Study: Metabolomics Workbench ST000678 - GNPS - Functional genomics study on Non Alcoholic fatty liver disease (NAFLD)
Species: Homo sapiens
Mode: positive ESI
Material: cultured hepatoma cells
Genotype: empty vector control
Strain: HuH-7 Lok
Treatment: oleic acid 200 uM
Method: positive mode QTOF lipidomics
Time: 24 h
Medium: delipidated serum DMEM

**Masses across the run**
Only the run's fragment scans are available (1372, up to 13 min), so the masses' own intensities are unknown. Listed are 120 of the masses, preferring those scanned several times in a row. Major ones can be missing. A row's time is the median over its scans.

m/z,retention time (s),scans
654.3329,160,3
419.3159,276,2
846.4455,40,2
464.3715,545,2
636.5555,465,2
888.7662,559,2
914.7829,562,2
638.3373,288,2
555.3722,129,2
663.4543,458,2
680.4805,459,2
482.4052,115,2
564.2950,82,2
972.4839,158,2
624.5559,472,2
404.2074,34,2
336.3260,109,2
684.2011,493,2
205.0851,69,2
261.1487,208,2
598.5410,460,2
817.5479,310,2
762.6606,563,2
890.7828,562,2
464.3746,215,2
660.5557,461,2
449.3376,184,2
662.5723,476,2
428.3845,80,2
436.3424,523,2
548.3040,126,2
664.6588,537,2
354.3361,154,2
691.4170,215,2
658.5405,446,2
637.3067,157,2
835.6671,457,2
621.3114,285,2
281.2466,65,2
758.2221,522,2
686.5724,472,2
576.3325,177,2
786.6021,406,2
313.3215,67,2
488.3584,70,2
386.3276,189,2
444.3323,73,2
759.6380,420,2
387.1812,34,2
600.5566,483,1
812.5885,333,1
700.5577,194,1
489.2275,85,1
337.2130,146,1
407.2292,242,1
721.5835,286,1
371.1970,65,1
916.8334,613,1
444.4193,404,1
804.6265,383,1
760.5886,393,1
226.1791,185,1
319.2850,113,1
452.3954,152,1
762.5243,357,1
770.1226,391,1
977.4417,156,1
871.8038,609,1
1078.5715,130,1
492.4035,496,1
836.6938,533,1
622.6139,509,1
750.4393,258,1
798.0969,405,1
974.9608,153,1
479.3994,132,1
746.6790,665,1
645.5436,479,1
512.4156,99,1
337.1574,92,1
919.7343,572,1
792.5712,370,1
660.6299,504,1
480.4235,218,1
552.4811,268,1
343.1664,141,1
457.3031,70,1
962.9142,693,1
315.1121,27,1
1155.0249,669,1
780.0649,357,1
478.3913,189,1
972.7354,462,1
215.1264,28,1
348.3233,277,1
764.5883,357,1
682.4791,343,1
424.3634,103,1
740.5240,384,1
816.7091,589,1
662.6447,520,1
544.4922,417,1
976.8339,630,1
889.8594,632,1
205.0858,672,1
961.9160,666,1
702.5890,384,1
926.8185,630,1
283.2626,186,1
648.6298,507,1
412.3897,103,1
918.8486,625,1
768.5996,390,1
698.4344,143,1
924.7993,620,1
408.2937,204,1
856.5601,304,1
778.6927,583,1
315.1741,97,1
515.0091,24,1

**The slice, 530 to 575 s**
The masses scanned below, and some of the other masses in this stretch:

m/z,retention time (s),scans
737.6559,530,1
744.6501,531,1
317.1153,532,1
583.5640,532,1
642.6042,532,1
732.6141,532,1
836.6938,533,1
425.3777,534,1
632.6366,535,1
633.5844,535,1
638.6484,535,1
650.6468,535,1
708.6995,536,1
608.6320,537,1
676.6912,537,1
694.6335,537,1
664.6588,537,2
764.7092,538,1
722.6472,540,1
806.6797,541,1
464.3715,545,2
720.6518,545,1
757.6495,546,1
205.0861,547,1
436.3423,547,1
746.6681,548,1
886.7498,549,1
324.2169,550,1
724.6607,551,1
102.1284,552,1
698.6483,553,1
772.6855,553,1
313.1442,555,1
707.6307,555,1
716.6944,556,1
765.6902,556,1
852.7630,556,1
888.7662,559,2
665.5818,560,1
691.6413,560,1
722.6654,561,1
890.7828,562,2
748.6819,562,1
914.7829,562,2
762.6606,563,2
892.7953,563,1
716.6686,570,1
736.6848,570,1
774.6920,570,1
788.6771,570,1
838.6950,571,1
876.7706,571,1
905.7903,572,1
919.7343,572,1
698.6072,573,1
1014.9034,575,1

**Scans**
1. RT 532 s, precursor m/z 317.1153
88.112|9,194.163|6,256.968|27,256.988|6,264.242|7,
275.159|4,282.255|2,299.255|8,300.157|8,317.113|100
Tentative composition C16H22KO4+. This ion alone may not settle the call.

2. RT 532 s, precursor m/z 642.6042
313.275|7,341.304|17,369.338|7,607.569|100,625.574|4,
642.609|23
Tentative composition C39H80NO5+.
Peaks: m/z 642.609 C39H80NO5+ precursor | m/z 625.574 C39H77O5+ | m/z 607.569 C39H75O4+ | m/z 369.338 C23H45O3+ | m/z 341.304 C21H41O3+ | m/z 313.275 C19H37O3+

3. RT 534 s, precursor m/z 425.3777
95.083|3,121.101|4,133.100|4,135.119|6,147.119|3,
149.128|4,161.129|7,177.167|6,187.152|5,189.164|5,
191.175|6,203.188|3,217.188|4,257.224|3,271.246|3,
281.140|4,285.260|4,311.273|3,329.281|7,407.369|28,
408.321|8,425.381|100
Low-mass fragments fit 121.101 C9H13+.

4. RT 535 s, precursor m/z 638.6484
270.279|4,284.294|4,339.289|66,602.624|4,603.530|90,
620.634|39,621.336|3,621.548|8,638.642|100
Ion formula C41H84NO3+; adduct and structure open. Class: Sphingolipids. A better scan would help confirm this.
Peaks: m/z 638.642 C41H84NO3+ precursor | m/z 620.634 C41H82NO2+ | m/z 339.289 C21H39O3+ | m/z 284.294 C18H38NO+ | m/z 270.279 C17H36NO+

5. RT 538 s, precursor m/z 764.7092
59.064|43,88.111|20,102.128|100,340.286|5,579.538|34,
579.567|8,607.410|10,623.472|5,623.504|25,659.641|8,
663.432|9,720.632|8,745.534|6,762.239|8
Low-mass fragments fit 102.128 C6H16N+, 88.111 C5H14N+.

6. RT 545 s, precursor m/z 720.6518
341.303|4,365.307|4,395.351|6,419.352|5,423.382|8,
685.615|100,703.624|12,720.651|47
Tentative composition C45H86NO5+.
Peaks: m/z 720.651 C45H86NO5+ precursor | m/z 703.624 C45H83O5+ | m/z 685.615 C45H81O4+ | m/z 423.382 C27H51O3+ | m/z 419.352 C27H47O3+ | m/z 395.351 C25H47O3+

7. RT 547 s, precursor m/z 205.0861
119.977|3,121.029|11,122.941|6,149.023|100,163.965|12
[M+H-H2O]+ of C12H14O4; probably Monobutyl phthalate, CCCCOC(=O)c1ccccc1C(=O)O or a near isomer. Class: Benzene and substituted derivatives.
Peaks: m/z 149.023 C8H5O3+ | m/z 121.029 C7H5O2+
Structure candidates for C12H14O4 [M+H-H2O]+, most likely first: Monobutyl phthalate, CCCCOC(=O)c1ccccc1C(=O)O, p=40% | not listed, p=60%

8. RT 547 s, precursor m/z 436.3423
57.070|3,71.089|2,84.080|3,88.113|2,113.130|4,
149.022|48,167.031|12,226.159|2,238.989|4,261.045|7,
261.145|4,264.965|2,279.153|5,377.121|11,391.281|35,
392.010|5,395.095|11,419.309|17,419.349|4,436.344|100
Tentative composition C26H46NO4+. This spectrum alone may not be enough to confirm it.

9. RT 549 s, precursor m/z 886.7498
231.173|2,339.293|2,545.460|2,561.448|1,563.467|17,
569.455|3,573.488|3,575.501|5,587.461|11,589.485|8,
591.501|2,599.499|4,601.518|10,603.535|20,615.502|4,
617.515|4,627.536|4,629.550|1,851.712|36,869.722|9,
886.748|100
Tentative composition C55H100NO7+.
Peaks: m/z 886.748 C55H100NO7+ precursor | m/z 869.722 C55H97O7+ | m/z 851.712 C55H95O6+ | m/z 627.536 C41H71O4+ | m/z 617.515 C39H69O5+ | m/z 603.535 C39H71O4+ | m/z 601.518 C39H69O4+ | m/z 599.499 C39H67O4+ | m/z 591.501 C37H67O5+ | m/z 589.485 C37H65O5+ | m/z 575.501 C37H67O4+ | m/z 573.488 C37H65O4+ | m/z 569.455 C37H61O4+ | m/z 563.467 C35H63O5+ | m/z 231.173 C16H23O+

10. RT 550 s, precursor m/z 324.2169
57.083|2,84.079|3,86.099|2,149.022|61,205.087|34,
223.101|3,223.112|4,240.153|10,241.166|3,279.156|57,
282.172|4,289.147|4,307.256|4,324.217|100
Tentative composition C18H30NO4+. This spectrum alone may not be enough to confirm it.

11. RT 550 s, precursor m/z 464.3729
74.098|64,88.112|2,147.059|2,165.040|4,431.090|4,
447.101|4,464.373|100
Tentative composition C28H50NO4+. A better scan would help confirm this.

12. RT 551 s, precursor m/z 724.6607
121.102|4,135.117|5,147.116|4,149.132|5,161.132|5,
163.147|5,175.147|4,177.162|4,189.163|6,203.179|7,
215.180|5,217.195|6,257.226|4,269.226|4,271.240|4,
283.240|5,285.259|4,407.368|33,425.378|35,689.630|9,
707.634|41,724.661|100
C48H86NO3+; most likely C48H82O3 as [M+NH4]+. No structure assigned.
Peaks: m/z 724.661 C48H86NO3+ precursor | m/z 707.634 C48H83O3+ | m/z 425.378 C30H49O+ | m/z 407.368 C30H47+ | m/z 283.240 C21H31+ | m/z 269.226 C20H29+ | m/z 257.226 C19H29+ | m/z 217.195 C16H25+ | m/z 215.180 C16H23+ | m/z 203.179 C15H23+ | m/z 189.163 C14H21+ | m/z 175.147 C13H19+ | m/z 163.147 C12H19+ | m/z 161.132 C12H17+ | m/z 149.132 C11H17+ | m/z 147.116 C11H15+ | m/z 135.117 C10H15+ | m/z 121.102 C9H13+

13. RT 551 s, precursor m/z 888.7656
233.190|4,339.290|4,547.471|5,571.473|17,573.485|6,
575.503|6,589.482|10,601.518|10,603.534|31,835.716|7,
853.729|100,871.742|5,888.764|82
C55H102NO7+; most likely C55H98O7 as [M+NH4]+. No structure assigned. Class: Glycerolipids.
Peaks: m/z 888.764 C55H102NO7+ precursor | m/z 871.742 C55H99O7+ | m/z 853.729 C55H97O6+ | m/z 835.716 C55H95O5+ | m/z 603.534 C39H71O4+ | m/z 601.518 C39H69O4+ | m/z 589.482 C37H65O5+ | m/z 575.503 C37H67O4+ | m/z 573.485 C37H65O4+ | m/z 571.473 C37H63O4+ | m/z 547.471 C35H63O4+

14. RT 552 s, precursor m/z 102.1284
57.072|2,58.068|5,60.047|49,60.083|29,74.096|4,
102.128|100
Tentative composition C6H16N+.

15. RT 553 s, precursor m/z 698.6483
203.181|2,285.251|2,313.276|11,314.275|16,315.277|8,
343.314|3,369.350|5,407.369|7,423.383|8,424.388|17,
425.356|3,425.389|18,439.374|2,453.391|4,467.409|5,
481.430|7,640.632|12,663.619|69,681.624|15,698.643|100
Tentative composition C46H84NO3+. A better scan would help confirm this.

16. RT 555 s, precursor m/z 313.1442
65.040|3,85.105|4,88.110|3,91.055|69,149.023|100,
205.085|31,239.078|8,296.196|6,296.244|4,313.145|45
Formula candidates: C19H21O4+, score 0.76. If right, neutral C19H20O4, [M+H]+. If C19H21O4+: peaks explained: 205.085 C12H13O3+, 149.023 C8H5O3+, 91.055 C7H7+.

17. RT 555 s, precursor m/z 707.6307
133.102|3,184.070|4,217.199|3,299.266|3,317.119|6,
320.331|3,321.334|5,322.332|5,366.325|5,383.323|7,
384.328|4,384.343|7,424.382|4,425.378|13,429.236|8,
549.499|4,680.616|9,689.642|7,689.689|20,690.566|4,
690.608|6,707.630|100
Appears at about the same time as scan 12, and together they fit one molecule, C48H82O3, as [M+NH4]+ there and [M+H]+ here. So this ion is probably C48H83O3+.

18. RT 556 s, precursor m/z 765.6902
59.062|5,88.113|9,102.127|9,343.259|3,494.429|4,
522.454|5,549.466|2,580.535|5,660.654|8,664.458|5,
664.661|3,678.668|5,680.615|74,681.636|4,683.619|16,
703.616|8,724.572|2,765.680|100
Tentative composition C50H89N2O3+. This ion alone may not settle the call.
Peaks: m/z 765.680 C50H89N2O3+ precursor | m/z 703.616 C47H79N2O2+ | m/z 680.615 C49H78N+ | m/z 102.127 C6H16N+

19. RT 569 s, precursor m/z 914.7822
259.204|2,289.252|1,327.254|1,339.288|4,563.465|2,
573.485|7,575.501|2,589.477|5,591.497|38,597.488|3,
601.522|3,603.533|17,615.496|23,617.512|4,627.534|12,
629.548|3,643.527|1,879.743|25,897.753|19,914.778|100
Tentative composition C57H104NO7+.
Peaks: m/z 914.778 C57H104NO7+ precursor | m/z 897.753 C57H101O7+ | m/z 879.743 C57H99O6+ | m/z 629.548 C41H73O4+ | m/z 627.534 C41H71O4+ | m/z 617.512 C39H69O5+ | m/z 615.496 C39H67O5+ | m/z 603.533 C39H71O4+ | m/z 601.522 C39H69O4+ | m/z 597.488 C39H65O4+ | m/z 591.497 C37H67O5+ | m/z 575.501 C37H67O4+ | m/z 573.485 C37H65O4+ | m/z 563.465 C35H63O5+ | m/z 339.288 C21H39O3+ | m/z 259.204 C18H27O+

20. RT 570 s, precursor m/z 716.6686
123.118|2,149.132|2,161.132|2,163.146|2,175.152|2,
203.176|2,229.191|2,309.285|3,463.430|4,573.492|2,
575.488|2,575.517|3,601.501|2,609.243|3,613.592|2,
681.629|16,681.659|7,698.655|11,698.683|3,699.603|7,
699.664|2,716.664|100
Mass differences fit H2O to 698.655, H2O + NH3 to 681.629. Low-mass fragments fit 161.132 C12H17+, 149.132 C11H17+.

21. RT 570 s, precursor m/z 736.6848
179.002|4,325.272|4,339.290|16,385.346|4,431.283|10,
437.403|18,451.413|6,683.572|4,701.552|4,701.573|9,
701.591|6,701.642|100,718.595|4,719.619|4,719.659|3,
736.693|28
Formula candidates: C46H90NO5+, score 0.31.

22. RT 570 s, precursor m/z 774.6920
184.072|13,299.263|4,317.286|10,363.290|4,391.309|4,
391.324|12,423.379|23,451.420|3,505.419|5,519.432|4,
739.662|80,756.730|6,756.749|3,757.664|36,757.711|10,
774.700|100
Tentative composition C49H92NO5+.
Peaks: m/z 774.700 C49H92NO5+ precursor | m/z 739.662 C49H87O4+ | m/z 391.324 C28H41N+• | m/z 363.290 C23H39O3+

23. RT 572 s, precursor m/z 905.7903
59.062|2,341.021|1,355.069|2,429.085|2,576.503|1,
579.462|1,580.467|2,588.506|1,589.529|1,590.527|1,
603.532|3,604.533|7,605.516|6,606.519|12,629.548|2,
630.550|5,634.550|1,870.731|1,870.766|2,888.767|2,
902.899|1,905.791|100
Tentative composition C55H105N2O7+. This ion alone may not settle the call.
Peaks: m/z 905.791 C55H105N2O7+ precursor | m/z 888.767 C55H102NO7+ | m/z 605.516 C38H69O5+ | m/z 604.533 C38H70NO4+ | m/z 590.527 C38H70O4+• | m/z 589.529 C37H69N2O3+ | m/z 580.467 C35H64O6+• | m/z 579.462 C35H63O6+

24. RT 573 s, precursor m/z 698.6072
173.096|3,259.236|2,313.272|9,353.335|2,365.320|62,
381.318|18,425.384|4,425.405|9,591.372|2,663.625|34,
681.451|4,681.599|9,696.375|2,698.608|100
Tentative composition C45H80NO4+.
Peaks: m/z 698.608 C45H80NO4+ precursor | m/z 365.320 C27H41+ | m/z 313.272 C19H37O3+ | m/z 173.096 C12H13O+

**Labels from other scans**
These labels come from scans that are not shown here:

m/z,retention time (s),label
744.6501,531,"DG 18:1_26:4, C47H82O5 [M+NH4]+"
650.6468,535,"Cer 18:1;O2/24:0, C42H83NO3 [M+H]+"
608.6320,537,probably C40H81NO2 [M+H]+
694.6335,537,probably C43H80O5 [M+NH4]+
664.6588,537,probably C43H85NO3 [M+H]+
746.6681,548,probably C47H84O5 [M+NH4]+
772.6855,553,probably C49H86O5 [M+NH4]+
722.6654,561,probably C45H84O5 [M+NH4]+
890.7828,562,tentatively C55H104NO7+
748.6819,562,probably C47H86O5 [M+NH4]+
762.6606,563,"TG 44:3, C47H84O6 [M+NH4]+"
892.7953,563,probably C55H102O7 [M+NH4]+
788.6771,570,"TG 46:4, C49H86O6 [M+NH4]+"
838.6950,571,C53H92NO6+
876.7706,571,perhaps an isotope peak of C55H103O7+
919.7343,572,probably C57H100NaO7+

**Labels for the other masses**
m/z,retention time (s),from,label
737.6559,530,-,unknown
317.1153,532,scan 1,tentatively C16H22KO4+
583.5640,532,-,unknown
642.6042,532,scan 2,tentatively C39H80NO5+
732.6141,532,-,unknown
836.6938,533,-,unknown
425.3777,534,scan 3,unknown
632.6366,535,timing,probably [M+H-H2O]+ of the molecule that gives 650.6468 (Cer 18:1;O2/24:0)
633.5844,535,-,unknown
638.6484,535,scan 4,probably C41H84NO3+
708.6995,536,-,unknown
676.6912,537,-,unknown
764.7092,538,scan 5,unknown
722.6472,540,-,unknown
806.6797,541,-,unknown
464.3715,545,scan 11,tentatively C28H50NO4+
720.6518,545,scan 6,tentatively C45H86NO5+
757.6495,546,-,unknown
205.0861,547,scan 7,"likely Monobutyl phthalate or an isomer, C12H14O4 [M+H-H2O]+, usually a lab contaminant"
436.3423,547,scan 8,tentatively C26H46NO4+
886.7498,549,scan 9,tentatively C55H100NO7+
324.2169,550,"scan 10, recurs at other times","tentatively C18H30NO4+ (perhaps background, or a peak's tail)"
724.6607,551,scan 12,probably C48H82O3 [M+NH4]+
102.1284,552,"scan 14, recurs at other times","tentatively C6H16N+ (perhaps background, or a peak's tail)"
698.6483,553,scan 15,tentatively C46H84NO3+
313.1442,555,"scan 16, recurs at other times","unknown (perhaps background, or a peak's tail)"
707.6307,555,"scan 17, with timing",probably [M+H]+ of the molecule that gives 724.6607 (C48H82O3)
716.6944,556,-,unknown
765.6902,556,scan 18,tentatively C50H89N2O3+
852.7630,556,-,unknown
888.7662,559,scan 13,probably C55H98O7 [M+NH4]+
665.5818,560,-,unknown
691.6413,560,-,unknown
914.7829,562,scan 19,tentatively C57H104NO7+
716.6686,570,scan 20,unknown
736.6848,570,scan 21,unknown
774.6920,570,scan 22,tentatively C49H92NO5+
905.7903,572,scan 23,tentatively C55H105N2O7+
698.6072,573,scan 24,tentatively C45H80NO4+
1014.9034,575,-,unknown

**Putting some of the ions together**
- At 535 s, 2 masses probably come from one molecule, Cer 18:1;O2/24:0 (C42H83NO3): 650.6468 [M+H]+ and 632.6366 [M+H-H2O]+.
- At 551 s, 2 masses probably come from one molecule, C48H82O3: 724.6607 [M+NH4]+ and 707.6307 [M+H]+.